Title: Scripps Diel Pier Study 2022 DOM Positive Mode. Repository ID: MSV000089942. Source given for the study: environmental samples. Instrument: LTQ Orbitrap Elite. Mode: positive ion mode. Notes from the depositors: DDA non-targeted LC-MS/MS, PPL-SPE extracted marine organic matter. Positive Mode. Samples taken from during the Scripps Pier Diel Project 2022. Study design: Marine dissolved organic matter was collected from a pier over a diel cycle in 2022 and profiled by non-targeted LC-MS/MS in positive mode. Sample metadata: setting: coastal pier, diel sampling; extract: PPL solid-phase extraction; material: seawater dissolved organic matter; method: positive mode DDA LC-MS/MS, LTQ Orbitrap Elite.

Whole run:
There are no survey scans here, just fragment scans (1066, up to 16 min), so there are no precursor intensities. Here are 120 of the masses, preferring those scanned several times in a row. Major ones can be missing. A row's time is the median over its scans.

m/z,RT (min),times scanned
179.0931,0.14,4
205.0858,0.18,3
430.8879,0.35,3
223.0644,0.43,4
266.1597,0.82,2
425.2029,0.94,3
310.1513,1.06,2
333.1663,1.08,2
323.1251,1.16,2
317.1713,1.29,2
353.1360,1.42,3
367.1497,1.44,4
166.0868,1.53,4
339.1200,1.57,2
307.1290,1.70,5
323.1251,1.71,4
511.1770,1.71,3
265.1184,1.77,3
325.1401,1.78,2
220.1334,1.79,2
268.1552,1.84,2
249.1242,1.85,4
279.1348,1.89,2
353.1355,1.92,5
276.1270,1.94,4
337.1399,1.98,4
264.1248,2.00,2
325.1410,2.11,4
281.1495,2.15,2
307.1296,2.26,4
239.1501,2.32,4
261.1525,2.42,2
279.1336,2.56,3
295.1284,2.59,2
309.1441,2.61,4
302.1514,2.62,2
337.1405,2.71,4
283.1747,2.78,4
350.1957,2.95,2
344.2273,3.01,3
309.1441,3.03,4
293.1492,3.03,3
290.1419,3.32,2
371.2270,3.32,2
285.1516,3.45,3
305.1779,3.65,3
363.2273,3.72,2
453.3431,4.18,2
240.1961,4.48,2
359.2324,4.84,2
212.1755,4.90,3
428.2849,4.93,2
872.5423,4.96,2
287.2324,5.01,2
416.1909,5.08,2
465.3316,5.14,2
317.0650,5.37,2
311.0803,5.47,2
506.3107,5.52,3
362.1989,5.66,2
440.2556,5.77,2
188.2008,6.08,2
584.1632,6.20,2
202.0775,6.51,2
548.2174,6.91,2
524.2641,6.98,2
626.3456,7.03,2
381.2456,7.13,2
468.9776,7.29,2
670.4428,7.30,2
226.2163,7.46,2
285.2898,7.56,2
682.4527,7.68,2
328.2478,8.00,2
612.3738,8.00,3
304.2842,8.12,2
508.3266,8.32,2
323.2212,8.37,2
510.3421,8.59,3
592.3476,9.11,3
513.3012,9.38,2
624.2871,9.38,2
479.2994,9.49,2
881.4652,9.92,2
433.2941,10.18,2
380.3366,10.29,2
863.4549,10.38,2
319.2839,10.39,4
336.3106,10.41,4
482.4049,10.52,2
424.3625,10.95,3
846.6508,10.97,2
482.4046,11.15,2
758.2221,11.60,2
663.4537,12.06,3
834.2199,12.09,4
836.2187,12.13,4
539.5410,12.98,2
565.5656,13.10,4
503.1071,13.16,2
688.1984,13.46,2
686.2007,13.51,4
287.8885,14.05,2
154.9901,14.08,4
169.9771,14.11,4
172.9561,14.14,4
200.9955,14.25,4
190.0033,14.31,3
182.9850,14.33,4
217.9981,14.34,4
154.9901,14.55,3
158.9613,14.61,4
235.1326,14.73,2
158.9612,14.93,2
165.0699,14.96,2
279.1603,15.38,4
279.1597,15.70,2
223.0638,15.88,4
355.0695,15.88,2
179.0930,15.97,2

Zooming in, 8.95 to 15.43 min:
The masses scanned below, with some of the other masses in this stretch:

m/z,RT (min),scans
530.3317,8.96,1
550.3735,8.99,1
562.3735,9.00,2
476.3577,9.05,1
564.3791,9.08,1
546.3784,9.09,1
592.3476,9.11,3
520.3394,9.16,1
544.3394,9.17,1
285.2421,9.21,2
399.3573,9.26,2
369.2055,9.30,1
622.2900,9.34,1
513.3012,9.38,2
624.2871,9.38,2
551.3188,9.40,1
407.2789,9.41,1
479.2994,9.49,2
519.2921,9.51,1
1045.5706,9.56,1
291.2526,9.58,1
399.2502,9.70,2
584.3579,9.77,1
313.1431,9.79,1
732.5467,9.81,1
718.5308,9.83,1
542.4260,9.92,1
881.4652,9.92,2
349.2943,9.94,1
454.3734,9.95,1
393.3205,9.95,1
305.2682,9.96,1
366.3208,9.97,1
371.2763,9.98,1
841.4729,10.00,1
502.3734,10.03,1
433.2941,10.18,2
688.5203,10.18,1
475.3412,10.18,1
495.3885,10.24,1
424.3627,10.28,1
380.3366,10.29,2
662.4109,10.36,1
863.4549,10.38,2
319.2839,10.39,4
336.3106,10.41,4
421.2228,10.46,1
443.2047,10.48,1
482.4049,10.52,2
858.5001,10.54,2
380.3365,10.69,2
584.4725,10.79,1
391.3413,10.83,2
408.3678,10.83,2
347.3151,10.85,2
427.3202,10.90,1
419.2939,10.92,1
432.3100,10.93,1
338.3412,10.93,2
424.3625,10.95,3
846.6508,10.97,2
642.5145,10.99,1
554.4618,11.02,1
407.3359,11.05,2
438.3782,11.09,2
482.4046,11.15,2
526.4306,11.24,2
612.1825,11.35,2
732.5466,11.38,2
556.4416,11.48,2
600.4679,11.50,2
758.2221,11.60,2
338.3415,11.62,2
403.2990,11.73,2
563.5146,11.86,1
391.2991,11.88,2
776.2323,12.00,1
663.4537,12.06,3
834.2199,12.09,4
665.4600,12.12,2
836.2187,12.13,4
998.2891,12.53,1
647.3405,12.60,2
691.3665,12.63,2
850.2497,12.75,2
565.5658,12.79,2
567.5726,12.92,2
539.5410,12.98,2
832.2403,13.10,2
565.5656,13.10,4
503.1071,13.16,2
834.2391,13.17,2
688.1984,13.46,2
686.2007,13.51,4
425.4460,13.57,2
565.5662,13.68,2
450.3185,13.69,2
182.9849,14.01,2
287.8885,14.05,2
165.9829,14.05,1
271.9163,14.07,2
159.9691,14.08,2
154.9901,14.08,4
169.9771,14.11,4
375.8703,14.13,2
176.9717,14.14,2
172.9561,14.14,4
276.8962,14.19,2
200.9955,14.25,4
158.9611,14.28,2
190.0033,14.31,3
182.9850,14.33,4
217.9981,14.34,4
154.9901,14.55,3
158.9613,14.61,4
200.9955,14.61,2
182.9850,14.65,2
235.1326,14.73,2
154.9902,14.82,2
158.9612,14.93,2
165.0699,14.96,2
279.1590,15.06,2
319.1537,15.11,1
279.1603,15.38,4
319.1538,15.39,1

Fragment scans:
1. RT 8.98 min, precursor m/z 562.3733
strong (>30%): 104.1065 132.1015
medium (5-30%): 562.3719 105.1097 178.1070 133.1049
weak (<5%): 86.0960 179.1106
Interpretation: [M+H]+ of C32H51NO7; probably LDGCC 22:6, CCC=CCC=CCC=CCC=CCC=CCC=CCCC(=O)OCC(O)COC(OCC[N+](C)(C)C)C(=O)[O-] or a near isomer. (p = 0.80).
Peaks: 562.3719 precursor; 178.1070 C7H16NO4+; 132.1015 C6H14NO2+; 104.1065 C5H14NO+

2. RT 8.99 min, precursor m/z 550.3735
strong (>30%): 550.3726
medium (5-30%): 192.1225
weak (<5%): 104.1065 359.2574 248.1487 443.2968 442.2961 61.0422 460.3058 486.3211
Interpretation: Small ions: 104.1065 C5H14NO+. Formula: undetermined. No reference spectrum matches.

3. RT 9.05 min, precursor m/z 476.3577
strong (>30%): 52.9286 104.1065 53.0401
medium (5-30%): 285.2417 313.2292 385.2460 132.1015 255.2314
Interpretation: Small ions: 132.1015 C6H14NO2+, 104.1065 C5H14NO+. Formula: undetermined. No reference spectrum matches.

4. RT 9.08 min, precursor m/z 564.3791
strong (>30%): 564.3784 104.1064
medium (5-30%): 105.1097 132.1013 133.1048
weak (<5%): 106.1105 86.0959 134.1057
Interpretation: Small ions: 132.1013 C6H14NO2+, 104.1064 C5H14NO+. Formula: undetermined. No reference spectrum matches.

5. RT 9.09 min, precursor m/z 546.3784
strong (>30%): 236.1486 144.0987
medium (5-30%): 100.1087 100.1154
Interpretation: A weak lead: LDGTS 22:6, C32H51NO6, [M+H]+. (p = 0.59).
Peaks: 236.1486 C10H22NO5+

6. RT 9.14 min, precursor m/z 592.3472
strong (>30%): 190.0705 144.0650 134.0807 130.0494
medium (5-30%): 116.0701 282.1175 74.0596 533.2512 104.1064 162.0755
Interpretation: Level 4: C32H50NO9+.
Peaks: 282.1175 C10H20NO8+; 190.0705 C7H12NO5+; 162.0755 C6H12NO4+; 144.0650 C6H10NO3+; 134.0807 C5H12NO3+; 130.0494 C5H8NO3+; 116.0701 C5H10NO2+; 104.1064 C5H14NO+; 74.0596 C3H8NO+

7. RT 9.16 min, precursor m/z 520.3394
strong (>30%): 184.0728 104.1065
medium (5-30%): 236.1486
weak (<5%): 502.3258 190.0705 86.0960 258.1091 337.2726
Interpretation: Lipid: LPC 18:2 (C26H50NO7P, [M+H]+).
Peaks: 502.3258 C26H49NO6P+; 184.0728 C5H15NO4P+; 104.1065 C5H14NO+

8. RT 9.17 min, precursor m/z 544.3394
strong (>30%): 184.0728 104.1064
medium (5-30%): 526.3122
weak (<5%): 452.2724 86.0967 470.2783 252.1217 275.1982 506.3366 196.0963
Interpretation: Fragments are those of a lysophosphatidylcholine. Mass fits LPC 20:4, C28H50NO7P, as [M+H]+.
Peaks: 184.0728 C5H15NO4P+; 104.1064 C5H14NO+

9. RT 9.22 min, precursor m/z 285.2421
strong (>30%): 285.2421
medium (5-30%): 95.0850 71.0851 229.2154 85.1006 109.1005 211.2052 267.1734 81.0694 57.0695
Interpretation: Ion formula C17H33O3+; adduct and structure open. (p = 1.00).
Peaks: 285.2421 precursor; 229.2154 C14H29O2+; 211.2052 C14H27O+; 109.1005 C8H13+; 95.0850 C7H11+; 85.1006 C6H13+; 81.0694 C6H9+; 71.0851 C5H11+; 57.0695 C4H9+

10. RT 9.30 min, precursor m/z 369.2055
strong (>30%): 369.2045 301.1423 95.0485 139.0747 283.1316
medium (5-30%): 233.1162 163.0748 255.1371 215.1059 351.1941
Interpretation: Level 4: C23H29O4+.
Peaks: 369.2045 precursor; 351.1941 C23H27O3+; 301.1423 C18H21O4+; 283.1316 C18H19O3+; 255.1371 C17H19O2+; 233.1162 C14H17O3+; 215.1059 C14H15O2+; 163.0748 C10H11O2+; 139.0747 C8H11O2+; 95.0485 C6H7O+

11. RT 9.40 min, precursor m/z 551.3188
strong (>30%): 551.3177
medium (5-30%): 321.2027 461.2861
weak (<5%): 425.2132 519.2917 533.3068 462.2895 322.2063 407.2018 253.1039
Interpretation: C28H48NaO9+; most likely C28H48O9 as [M+Na]+. No structure assigned. (p = 0.97).
Peaks: 551.3177 precursor; 533.3068 C28H46NaO8+; 519.2917 C27H44NaO8+; 461.2861 C25H42NaO6+; 425.2132 C20H34NaO8+; 407.2018 C20H32NaO7+; 321.2027 C17H30NaO4+; 253.1039 C11H18NaO5+

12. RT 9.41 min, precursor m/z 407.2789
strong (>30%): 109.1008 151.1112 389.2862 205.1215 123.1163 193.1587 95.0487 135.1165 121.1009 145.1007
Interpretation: Ion formula C24H39O5+; adduct and structure open. (p = 1.00).
Peaks: 205.1215 C13H17O2+; 193.1587 C13H21O+; 151.1112 C10H15O+; 145.1007 C11H13+; 135.1165 C10H15+; 123.1163 C9H15+; 121.1009 C9H13+; 109.1008 C8H13+; 95.0487 C6H7O+

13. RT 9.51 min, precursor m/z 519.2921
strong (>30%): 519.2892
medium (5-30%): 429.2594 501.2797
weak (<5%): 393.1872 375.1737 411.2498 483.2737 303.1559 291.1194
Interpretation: C27H44NaO8+; most likely C27H44O8 as [M+Na]+. No structure assigned. (p = 0.97).
Peaks: 519.2892 precursor; 501.2797 C27H42NaO7+; 429.2594 C24H38NaO5+; 393.1872 C19H30NaO7+; 303.1559 C16H24NaO4+; 291.1194 C14H20NaO5+

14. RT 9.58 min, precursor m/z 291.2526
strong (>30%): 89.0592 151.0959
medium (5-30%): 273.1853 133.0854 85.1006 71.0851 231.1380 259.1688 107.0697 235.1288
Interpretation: Ion formula C16H35O4+; adduct and structure open. (p = 0.98). Class: Organooxygen compounds.
Peaks: 151.0959 C6H15O4+; 107.0697 C4H11O3+; 85.1006 C6H13+; 71.0851 C5H11+
Possible structures for C16H34O4 [M+H]+ (probability): 2-[2-(2-decoxyethoxy)ethoxy]ethanol, CCCCCCCCCCOCCOCCOCCO 0.38; 2-[2-[2-(3-methylnonoxy)ethoxy]ethoxy]ethanol, CCCCCCC(C)CCOCCOCCOCCO 0.06; 2-[2-[2-(7-methylnonoxy)ethoxy]ethoxy]ethanol, CCC(C)CCCCCCOCCOCCOCCO 0.06; 2-[2-[2-(6-methylnonoxy)ethoxy]ethoxy]ethanol, CCCC(C)CCCCCOCCOCCOCCO 0.05; 2-[2-[2-(2-methylnonoxy)ethoxy]ethoxy]ethanol, CCCCCCCC(C)COCCOCCOCCO 0.04; other 0.41

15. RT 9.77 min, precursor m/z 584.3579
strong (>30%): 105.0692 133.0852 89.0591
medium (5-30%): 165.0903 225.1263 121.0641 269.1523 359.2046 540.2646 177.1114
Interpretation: Formula candidates: C34H50NO7+, score 0.76. Assuming C34H50NO7+: peaks explained: 359.2046 C18H31O7+, 269.1523 C18H21O2+, 225.1263 C16H17O+, 165.0903 C10H13O2+, 121.0641 C8H9O+, 105.0692 C8H9+. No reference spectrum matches.

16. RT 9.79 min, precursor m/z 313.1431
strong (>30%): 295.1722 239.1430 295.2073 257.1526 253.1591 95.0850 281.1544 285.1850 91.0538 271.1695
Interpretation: Ion formula C19H21O4+; adduct and structure open.

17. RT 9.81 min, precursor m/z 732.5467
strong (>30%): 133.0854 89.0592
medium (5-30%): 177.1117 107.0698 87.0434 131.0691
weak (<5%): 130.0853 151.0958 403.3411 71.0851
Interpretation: C36H78NO13+; most likely C36H74O13 as [M+NH4]+. No structure assigned. (p = 0.77).
Peaks: 177.1117 C8H17O4+; 133.0854 C6H13O3+; 131.0691 C6H11O3+; 107.0698 C4H11O3+; 89.0592 C4H9O2+; 87.0434 C4H7O2+
Possible structures for C36H74O13 [M+NH4]+ (probability): CCCCCCCCCCCCOCCOCCOCCOCCOCCOCCOCCOCCOCCOCCOCCOCCO 0.50; other 0.50

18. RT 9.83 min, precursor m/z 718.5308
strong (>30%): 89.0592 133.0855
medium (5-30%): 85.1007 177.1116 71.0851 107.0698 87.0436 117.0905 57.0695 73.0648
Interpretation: C35H76NO13+; most likely C35H72O13 as [M+NH4]+. No structure assigned. (p = 0.98). Class: Organooxygen compounds.
Peaks: 177.1116 C8H17O4+; 133.0855 C6H13O3+; 117.0905 C6H13O2+; 107.0698 C4H11O3+; 89.0592 C4H9O2+; 87.0436 C4H7O2+; 85.1007 C6H13+; 73.0648 C4H9O+; 71.0851 C5H11+; 57.0695 C4H9+
Possible structures for C35H72O13 [M+NH4]+ (probability): CCCCCCCCCCCOCCOCCOCCOCCOCCOCCOCCOCCOCCOCCOCCOCCO 0.48; other 0.52

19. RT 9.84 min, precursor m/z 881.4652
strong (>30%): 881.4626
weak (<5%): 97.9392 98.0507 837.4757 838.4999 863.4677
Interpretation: Ion formula C47H70NaO14+; adduct and structure open. This ion alone may not settle the call.

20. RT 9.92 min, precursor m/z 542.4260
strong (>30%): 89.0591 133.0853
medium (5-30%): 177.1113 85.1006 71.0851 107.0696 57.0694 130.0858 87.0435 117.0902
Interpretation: Ion formula C27H60NO9+; adduct and structure open. (p = 1.00).
Peaks: 177.1113 C8H17O4+; 133.0853 C6H13O3+; 117.0902 C6H13O2+; 107.0696 C4H11O3+; 89.0591 C4H9O2+; 87.0435 C4H7O2+; 85.1006 C6H13+; 71.0851 C5H11+; 57.0694 C4H9+

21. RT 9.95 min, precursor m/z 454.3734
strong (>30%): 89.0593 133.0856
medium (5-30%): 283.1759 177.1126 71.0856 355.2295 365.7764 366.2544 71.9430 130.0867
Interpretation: C23H52NO7+; most likely C23H48O7 as [M+NH4]+. No structure assigned. A better scan would help confirm this. (p = 0.72).
Peaks: 133.0856 C6H13O3+; 89.0593 C4H9O2+; 71.0856 C5H11+
Possible structures for C23H48O7 [M+NH4]+ (probability): CCCCCCCCCCCOCCOCCOCCOCCOCCOCCO 0.26; other 0.74

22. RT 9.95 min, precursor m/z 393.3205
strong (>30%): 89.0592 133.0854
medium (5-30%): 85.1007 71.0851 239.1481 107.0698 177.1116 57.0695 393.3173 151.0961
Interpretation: Tentatively 2-[2-[2-[2-(2-undecoxyethoxy)ethoxy]ethoxy]ethoxy]ethanol, CCCCCCCCCCCOCCOCCOCCOCCOCCO or a related isomer (C21H44O6, [M+H]+). (p = 0.50). Class: Organooxygen compounds.
Peaks: 393.3173 precursor; 239.1481 C10H23O6+; 151.0961 C6H15O4+; 107.0698 C4H11O3+; 85.1007 C6H13+; 71.0851 C5H11+; 57.0695 C4H9+

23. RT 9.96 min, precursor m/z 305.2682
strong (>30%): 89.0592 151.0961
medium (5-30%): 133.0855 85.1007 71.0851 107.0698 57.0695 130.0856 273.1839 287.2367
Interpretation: C17H37O4+; most likely C17H36O4 as [M+H]+. No structure assigned. (p = 0.98).
Peaks: 151.0961 C6H15O4+; 107.0698 C4H11O3+; 85.1007 C6H13+; 71.0851 C5H11+; 57.0695 C4H9+
Possible structures for C17H36O4 [M+H]+ (probability): 2-[2-(2-undecoxyethoxy)ethoxy]ethanol, CCCCCCCCCCCOCCOCCOCCO 0.44; other 0.56

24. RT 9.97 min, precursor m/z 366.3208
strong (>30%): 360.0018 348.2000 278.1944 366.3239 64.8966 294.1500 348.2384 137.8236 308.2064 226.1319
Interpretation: Ion formula C19H44NO5+; adduct and structure open. A better scan would help confirm this.

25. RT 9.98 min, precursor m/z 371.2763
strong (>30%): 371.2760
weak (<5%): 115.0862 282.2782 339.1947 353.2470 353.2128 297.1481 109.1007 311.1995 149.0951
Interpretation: Ion formula C19H40NaO5+; adduct and structure open. This ion alone may not settle the call.

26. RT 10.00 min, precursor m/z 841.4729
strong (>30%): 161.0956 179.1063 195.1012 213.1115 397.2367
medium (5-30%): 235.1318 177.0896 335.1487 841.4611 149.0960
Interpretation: [M+H-H2O]+ of C47H70O14; probably pectenotoxin 2, CC1=CC(C)CC2(C)CCC(O2)C23CCC(C)(CC(O2)C2OC(C)(CC2=O)C(O)C2CCC4(CCCC(O4)C(C)C(=O)OC4CC(C5(O)OCCC(C)C5O)OC4C=C1)O2)O3 or a near isomer. (p = 0.75).
Peaks: 841.4611 precursor; 397.2367 C25H33O4+; 335.1487 C18H23O6+; 235.1318 C14H19O3+; 213.1115 C11H17O4+; 195.1012 C11H15O3+; 179.1063 C11H15O2+; 177.0896 C11H13O2+; 161.0956 C11H13O+; 149.0960 C10H13O+
Possible structures for C47H70O14 [M+H-H2O]+ (probability): pectenotoxin 2, CC1=CC(C)CC2(C)CCC(O2)C23CCC(C)(CC(O2)C2OC(C)(CC2=O)C(O)C2CCC4(CCCC(O4)C(C)C(=O)OC4CC(C5(O)OCCC(C)C5O)OC4C=C1)O2)O3 0.17; other 0.83

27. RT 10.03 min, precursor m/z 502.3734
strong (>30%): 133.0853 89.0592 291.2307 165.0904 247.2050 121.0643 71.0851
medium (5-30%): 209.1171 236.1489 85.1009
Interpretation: Ion formula C27H52NO7+; adduct and structure open. (p = 1.00). Class: Benzene and substituted derivatives.
Peaks: 247.2050 C17H27O+; 236.1489 C10H22NO5+; 209.1171 C12H17O3+; 165.0904 C10H13O2+; 121.0643 C8H9O+; 85.1009 C6H13+; 71.0851 C5H11+

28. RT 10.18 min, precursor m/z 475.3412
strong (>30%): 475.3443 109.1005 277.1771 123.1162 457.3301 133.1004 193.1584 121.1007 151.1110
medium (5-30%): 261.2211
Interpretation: Ion formula C29H47O5+; adduct and structure open. (p = 0.99).
Peaks: 475.3443 precursor; 457.3301 C29H45O4+; 261.2211 C18H29O+; 193.1584 C13H21O+; 151.1110 C10H15O+; 133.1004 C10H13+; 123.1162 C9H15+; 121.1007 C9H13+; 109.1005 C8H13+

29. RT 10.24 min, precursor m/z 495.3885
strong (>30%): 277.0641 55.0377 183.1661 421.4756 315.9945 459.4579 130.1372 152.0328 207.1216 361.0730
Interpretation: Best ion formula, uncertain: C26H55O8+. This ion alone may not settle the call.

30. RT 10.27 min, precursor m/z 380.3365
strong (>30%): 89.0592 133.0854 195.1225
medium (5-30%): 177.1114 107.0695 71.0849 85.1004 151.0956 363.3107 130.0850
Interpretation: [M+NH4]+ of C20H42O5: 3,6,9,12-Tetraoxatetracosan-1-ol, CCCCCCCCCCCCOCCOCCOCCOCCO, or an isomer much like it. (p = 0.96).
Peaks: 195.1225 C8H19O5+; 151.0956 C6H15O4+; 107.0695 C4H11O3+; 85.1004 C6H13+; 71.0849 C5H11+
Possible structures for C20H42O5 [M+NH4]+ (probability): 3,6,9,12-Tetraoxatetracosan-1-ol, CCCCCCCCCCCCOCCOCCOCCOCCO 0.47; 2-[2-[2-[2-(5-methylundecoxy)ethoxy]ethoxy]ethoxy]ethanol, CCCCCCC(C)CCCCOCCOCCOCCOCCO 0.05; other 0.48

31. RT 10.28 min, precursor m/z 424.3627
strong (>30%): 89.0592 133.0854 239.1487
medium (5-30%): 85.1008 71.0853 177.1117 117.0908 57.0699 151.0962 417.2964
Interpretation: [M+NH4]+ of C22H46O6: Laureth-5, CCCCCCCCCCCCOCCOCCOCCOCCOCCO, or an isomer much like it. (p = 0.91). Class: Organooxygen compounds.
Peaks: 239.1487 C10H23O6+; 151.0962 C6H15O4+; 117.0908 C6H13O2+; 85.1008 C6H13+; 71.0853 C5H11+; 57.0699 C4H9+
Possible structures for C22H46O6 [M+NH4]+ (probability): Laureth-5, CCCCCCCCCCCCOCCOCCOCCOCCOCCO 0.33; CCCCCC(C)CCCCCOCCOCCOCCOCCOCCO 0.07; CCCCCCCCC(C)CCOCCOCCOCCOCCOCCO 0.06; CCCCCCC(C)CCCCOCCOCCOCCOCCOCCO 0.03; other 0.51

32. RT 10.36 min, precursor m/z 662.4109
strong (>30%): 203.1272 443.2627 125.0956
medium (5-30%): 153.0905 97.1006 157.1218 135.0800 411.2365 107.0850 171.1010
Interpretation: C33H60NO12+; most likely C33H56O12 as [M+NH4]+. No structure assigned. (p = 0.99).
Peaks: 443.2627 C23H39O8+; 411.2365 C22H35O7+; 203.1272 C10H19O4+; 171.1010 C9H15O3+; 157.1218 C9H17O2+; 153.0905 C9H13O2+; 135.0800 C9H11O+; 125.0956 C8H13O+; 107.0850 C8H11+; 97.1006 C7H13+
Possible structures for C33H56O12 [M+NH4]+ (probability): COC(=O)CCCCCCCC(=O)OCC(COC(=O)CCCCCCCC(=O)OC)OC(=O)CCCCCCCC(=O)OC (in silico) 0.17; other 0.83

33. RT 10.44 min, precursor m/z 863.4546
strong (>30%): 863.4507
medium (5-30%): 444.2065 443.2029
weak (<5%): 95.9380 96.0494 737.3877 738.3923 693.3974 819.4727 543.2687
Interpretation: C47H68NaO13+; most likely C47H68O13 as [M+Na]+. No structure assigned. This ion alone may not settle the call. (p = 0.91).
Peaks: 863.4507 precursor; 737.3877 C42H57O11+; 543.2687 C32H40NaO6+; 444.2065 C32H28O2+•; 443.2029 C23H32NaO7+

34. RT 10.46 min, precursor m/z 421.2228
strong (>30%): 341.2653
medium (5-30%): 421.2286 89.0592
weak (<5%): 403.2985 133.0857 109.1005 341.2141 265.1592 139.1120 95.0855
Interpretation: C18H38NaO7S+; most likely C18H38O7S as [M+Na]+. No structure assigned. (p = 0.92). Class: Organic sulfuric acids and derivatives.
Peaks: 341.2653 C18H38NaO4+; 133.0857 C6H13O3+; 89.0592 C4H9O2+
Possible structures for C18H38O7S [M+Na]+ (probability): 2-[2-(2-dodecoxyethoxy)ethoxy]ethyl hydrogen sulfate, CCCCCCCCCCCCOCCOCCOCCOS(=O)(=O)O 0.28; other 0.72

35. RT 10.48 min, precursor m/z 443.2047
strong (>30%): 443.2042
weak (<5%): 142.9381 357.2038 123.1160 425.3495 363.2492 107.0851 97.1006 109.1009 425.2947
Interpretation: Appears at about the same time as scan 34, and together they fit one molecule, C18H38O7S, as [M+Na]+ there and [M+2Na-H]+ here. From this scan alone: Precursor loses C3H2O3 to 357.2038. Small ions: 123.1160 C9H15+, 109.1009 C8H13+, 107.0851 C8H11+, 97.1006 C7H13+. Formula: undetermined. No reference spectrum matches.

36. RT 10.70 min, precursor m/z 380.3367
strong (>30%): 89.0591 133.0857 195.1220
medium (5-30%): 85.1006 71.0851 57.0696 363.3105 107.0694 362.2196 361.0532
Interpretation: [M+NH4]+ of C20H42O5: 3,6,9,12-Tetraoxatetracosan-1-ol, CCCCCCCCCCCCOCCOCCOCCOCCO, or an isomer much like it. (p = 0.94). Class: Organooxygen compounds.
Peaks: 363.3105 C20H43O5+; 195.1220 C8H19O5+; 107.0694 C4H11O3+; 85.1006 C6H13+; 71.0851 C5H11+; 57.0696 C4H9+
Possible structures for C20H42O5 [M+NH4]+ (probability): 3,6,9,12-Tetraoxatetracosan-1-ol, CCCCCCCCCCCCOCCOCCOCCOCCO 0.38; 2-[2-[2-[2-(5-methylundecoxy)ethoxy]ethoxy]ethoxy]ethanol, CCCCCCC(C)CCCCOCCOCCOCCOCCO 0.05; other 0.57

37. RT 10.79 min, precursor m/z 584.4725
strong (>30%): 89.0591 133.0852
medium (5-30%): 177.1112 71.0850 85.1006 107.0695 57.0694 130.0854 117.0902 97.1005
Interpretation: Ion formula C30H66NO9+; adduct and structure open. (p = 0.97). Class: Organooxygen compounds.
Peaks: 177.1112 C8H17O4+; 133.0852 C6H13O3+; 117.0902 C6H13O2+; 107.0695 C4H11O3+; 97.1005 C7H13+; 89.0591 C4H9O2+; 85.1006 C6H13+; 71.0850 C5H11+; 57.0694 C4H9+

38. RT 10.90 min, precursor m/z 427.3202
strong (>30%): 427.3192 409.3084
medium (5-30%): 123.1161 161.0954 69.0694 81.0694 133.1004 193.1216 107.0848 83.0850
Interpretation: Ion formula C28H43O3+; adduct and structure open. (p = 0.99).
Peaks: 427.3192 precursor; 409.3084 C28H41O2+; 193.1216 C12H17O2+; 161.0954 C11H13O+; 133.1004 C10H13+; 123.1161 C9H15+; 107.0848 C8H11+; 83.0850 C6H11+; 81.0694 C6H9+; 69.0694 C5H9+

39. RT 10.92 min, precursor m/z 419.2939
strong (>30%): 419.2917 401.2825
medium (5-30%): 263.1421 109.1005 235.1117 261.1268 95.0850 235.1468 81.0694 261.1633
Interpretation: Ion formula C29H39O2+; adduct and structure open. (p = 0.91).
Peaks: 419.2917 precursor; 401.2825 C29H37O+; 263.1421 C19H19O+; 261.1633 C20H21+; 261.1268 C19H17O+; 235.1468 C18H19+; 235.1117 C17H15O+; 109.1005 C8H13+; 95.0850 C7H11+; 81.0694 C6H9+

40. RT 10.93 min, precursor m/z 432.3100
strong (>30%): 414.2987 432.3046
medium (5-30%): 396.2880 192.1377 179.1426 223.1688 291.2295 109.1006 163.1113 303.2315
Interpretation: Ion formula C26H42NO4+; adduct and structure open. (p = 0.99).
Peaks: 432.3046 precursor; 414.2987 C26H40NO3+; 396.2880 C26H38NO2+; 303.2315 C20H31O2+; 223.1688 C14H23O2+; 192.1377 C12H18NO+; 179.1426 C12H19O+; 163.1113 C11H15O+; 109.1006 C8H13+

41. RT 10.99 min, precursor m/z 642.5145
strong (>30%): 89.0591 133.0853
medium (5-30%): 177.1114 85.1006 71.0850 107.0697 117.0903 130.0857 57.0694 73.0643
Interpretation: Ion formula C33H72NO10+; adduct and structure open. (p = 1.00). Class: Organooxygen compounds.
Peaks: 177.1114 C8H17O4+; 133.0853 C6H13O3+; 117.0903 C6H13O2+; 107.0697 C4H11O3+; 89.0591 C4H9O2+; 85.1006 C6H13+; 73.0643 C4H9O+; 71.0850 C5H11+; 57.0694 C4H9+

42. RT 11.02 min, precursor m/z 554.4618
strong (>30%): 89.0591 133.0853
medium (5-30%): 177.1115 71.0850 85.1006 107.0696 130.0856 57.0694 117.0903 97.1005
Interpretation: Ion formula C29H64NO8+; adduct and structure open. (p = 1.00). Class: Organooxygen compounds.
Peaks: 117.0903 C6H13O2+; 107.0696 C4H11O3+; 97.1005 C7H13+; 85.1006 C6H13+; 71.0850 C5H11+; 57.0694 C4H9+

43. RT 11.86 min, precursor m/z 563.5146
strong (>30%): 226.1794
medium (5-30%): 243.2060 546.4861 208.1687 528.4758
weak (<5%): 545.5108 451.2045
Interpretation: Formula C35H66N2O3 ([M+H]+), rings plus double bonds: 4. No structure assigned.
Peaks: 546.4861 C35H64NO3+; 528.4758 C35H62NO2+; 243.2060 C13H27N2O2+; 226.1794 C13H24NO2+; 208.1687 C13H22NO+

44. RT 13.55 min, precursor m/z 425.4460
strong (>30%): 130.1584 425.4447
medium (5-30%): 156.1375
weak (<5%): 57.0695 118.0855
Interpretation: C27H57N2O+; most likely C27H56N2O as [M+H]+. No structure assigned. (p = 0.99).
Peaks: 425.4447 precursor; 156.1375 C9H18NO+; 130.1584 C8H20N+
Possible structures for C27H56N2O [M+H]+ (probability): 1,1-dibutyl-3-octadecylurea, CCCCCCCCCCCCCCCCCCNC(=O)N(CCCC)CCCC 0.48; other 0.52

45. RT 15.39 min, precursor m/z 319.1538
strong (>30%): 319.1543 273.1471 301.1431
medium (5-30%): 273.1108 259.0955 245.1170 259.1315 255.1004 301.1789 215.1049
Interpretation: C18H23O5+; most likely C18H22O5 as [M+H]+. No structure assigned. (p = 0.76).
Peaks: 319.1543 precursor; 301.1431 C18H21O4+; 273.1471 C17H21O3+; 273.1108 C16H17O4+; 259.1315 C16H19O3+; 259.0955 C15H15O4+; 255.1004 C16H15O3+; 245.1170 C15H17O3+; 215.1049 C14H15O2+

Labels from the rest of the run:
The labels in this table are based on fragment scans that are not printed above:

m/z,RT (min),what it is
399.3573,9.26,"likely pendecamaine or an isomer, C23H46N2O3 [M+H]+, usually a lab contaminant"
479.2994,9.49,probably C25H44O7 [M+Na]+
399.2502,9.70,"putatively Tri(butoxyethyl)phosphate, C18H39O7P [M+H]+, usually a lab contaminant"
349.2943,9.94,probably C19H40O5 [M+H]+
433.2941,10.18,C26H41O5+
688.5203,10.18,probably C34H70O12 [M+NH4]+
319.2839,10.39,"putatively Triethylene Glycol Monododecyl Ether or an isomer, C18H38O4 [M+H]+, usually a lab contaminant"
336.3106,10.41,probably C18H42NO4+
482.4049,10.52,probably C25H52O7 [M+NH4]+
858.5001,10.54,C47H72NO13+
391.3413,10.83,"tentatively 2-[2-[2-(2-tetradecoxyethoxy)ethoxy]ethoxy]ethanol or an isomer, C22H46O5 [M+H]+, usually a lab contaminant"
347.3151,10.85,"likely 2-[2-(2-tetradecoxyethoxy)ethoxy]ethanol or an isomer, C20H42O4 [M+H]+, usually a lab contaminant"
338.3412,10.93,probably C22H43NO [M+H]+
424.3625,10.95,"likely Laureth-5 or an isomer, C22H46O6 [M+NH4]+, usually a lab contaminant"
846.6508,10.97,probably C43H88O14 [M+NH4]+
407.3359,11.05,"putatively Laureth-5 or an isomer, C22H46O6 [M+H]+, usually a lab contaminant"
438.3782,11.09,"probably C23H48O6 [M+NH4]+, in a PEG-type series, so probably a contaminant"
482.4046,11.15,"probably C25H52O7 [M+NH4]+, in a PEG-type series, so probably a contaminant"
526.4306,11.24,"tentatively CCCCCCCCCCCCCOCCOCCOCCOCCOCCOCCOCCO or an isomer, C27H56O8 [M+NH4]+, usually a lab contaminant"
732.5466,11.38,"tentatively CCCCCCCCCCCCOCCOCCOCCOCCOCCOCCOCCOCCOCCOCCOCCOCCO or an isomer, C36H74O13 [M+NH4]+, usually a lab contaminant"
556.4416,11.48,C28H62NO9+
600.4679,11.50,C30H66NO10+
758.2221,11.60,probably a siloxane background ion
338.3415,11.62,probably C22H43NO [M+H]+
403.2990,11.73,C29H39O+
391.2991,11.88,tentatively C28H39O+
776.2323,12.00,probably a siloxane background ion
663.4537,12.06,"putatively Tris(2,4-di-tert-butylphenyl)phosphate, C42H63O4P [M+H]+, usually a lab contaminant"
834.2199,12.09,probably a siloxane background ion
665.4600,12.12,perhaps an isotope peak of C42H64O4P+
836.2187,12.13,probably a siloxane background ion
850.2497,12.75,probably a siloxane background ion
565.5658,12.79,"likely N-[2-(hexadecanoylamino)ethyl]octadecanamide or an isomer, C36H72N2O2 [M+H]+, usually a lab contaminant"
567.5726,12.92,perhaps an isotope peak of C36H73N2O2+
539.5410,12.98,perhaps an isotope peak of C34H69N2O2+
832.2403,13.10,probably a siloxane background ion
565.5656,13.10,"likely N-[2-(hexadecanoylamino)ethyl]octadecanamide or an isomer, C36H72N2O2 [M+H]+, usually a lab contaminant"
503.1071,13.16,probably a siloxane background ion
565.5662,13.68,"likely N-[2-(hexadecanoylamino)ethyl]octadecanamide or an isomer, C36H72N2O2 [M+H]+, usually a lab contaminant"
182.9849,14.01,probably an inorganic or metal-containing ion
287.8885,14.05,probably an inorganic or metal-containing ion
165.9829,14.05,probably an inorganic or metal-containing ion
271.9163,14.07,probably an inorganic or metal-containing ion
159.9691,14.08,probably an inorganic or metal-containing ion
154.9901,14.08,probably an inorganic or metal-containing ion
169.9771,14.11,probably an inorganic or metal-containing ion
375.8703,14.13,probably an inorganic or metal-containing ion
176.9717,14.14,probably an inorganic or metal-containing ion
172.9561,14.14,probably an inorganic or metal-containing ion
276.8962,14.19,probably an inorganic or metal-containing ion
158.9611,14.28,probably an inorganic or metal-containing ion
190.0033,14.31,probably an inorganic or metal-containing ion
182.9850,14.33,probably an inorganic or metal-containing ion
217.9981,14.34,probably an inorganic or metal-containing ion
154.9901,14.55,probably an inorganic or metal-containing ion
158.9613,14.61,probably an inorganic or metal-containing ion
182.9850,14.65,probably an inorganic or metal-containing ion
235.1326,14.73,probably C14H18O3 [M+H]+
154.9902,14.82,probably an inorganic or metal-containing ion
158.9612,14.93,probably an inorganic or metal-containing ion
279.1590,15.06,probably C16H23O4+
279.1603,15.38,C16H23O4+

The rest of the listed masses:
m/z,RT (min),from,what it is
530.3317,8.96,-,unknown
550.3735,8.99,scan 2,unknown
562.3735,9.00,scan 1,"likely LDGCC 22:6 or an isomer, C32H51NO7 [M+H]+"
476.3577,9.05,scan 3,unknown
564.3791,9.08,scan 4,unknown
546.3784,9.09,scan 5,"tentatively LDGTS 22:6, C32H51NO6 [M+H]+"
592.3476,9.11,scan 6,C32H50NO9+
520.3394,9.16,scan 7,"LPC 18:2, C26H50NO7P [M+H]+"
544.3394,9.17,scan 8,"LPC 20:4, C28H50NO7P [M+H]+"
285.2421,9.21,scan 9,C17H33O3+
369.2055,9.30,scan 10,C23H29O4+
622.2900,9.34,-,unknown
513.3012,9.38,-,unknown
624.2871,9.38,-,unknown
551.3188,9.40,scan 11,probably C28H48O9 [M+Na]+
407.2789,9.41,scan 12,C24H39O5+
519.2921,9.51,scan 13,probably C27H44O8 [M+Na]+
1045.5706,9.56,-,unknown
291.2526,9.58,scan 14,C16H35O4+
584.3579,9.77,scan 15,unknown
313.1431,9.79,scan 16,probably C19H21O4+
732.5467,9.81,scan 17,probably C36H74O13 [M+NH4]+
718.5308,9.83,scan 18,probably C35H72O13 [M+NH4]+
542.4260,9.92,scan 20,C27H60NO9+
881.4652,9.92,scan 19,probably C47H70NaO14+
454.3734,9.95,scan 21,probably C23H48O7 [M+NH4]+
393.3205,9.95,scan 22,"tentatively 2-[2-[2-[2-(2-undecoxyethoxy)ethoxy]ethoxy]ethoxy]ethanol or an isomer, C21H44O6 [M+H]+, usually a lab contaminant"
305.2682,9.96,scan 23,probably C17H36O4 [M+H]+
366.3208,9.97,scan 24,probably C19H44NO5+
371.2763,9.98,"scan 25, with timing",probably [M+Na]+ of the molecule that gives 349.2943 (C19H40O5)
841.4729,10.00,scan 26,"likely pectenotoxin 2 or an isomer, C47H70O14 [M+H-H2O]+"
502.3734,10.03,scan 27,C27H52NO7+
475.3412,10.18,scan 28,C29H47O5+
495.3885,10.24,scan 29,tentatively C26H55O8+
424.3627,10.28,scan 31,"Laureth-5 or an isomer, C22H46O6 [M+NH4]+, usually a lab contaminant"
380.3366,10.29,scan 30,"3,6,9,12-Tetraoxatetracosan-1-ol or an isomer, C20H42O5 [M+NH4]+, usually a lab contaminant"
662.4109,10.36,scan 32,probably C33H56O12 [M+NH4]+
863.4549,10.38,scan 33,probably C47H68O13 [M+Na]+
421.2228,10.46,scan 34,probably C18H38O7S [M+Na]+
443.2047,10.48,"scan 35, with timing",probably [M+2Na-H]+ of the molecule that gives 421.2228 (C18H38O7S)
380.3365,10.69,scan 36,"3,6,9,12-Tetraoxatetracosan-1-ol or an isomer, C20H42O5 [M+NH4]+, usually a lab contaminant"
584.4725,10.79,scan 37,C30H66NO9+
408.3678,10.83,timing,"probably [M+NH4]+ of the molecule that gives 391.3413 (C22H46O5), usually a lab contaminant"
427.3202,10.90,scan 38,C28H43O3+
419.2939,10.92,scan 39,C29H39O2+
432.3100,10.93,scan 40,C26H42NO4+
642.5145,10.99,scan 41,"C33H72NO10+, in a PEG-type series, so probably a contaminant"
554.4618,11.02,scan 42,"C29H64NO8+, in a PEG-type series, so probably a contaminant"
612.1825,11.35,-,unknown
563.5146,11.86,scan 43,probably C35H66N2O3 [M+H]+
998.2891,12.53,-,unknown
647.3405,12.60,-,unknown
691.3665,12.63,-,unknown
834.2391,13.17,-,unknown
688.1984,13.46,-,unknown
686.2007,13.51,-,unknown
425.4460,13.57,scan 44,probably C27H56N2O [M+H]+
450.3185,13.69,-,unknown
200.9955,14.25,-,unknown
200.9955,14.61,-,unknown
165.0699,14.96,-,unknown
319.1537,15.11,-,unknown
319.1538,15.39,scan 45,probably C18H22O5 [M+H]+

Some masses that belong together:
- At 9.94 min, 2 masses probably come from one molecule, C19H40O5: 349.2943 [M+H]+ and 371.2763 [M+Na]+.
- At 10.46 min, 2 masses probably come from one molecule, C18H38O7S: 421.2228 [M+Na]+ and 443.2047 [M+2Na-H]+.
- At 10.83 min, 2 masses probably come from one molecule, tentatively 2-[2-[2-(2-tetradecoxyethoxy)ethoxy]ethoxy]ethanol or an isomer (C22H46O5), usually a lab contaminant: 391.3413 [M+H]+ and 408.3678 [M+NH4]+.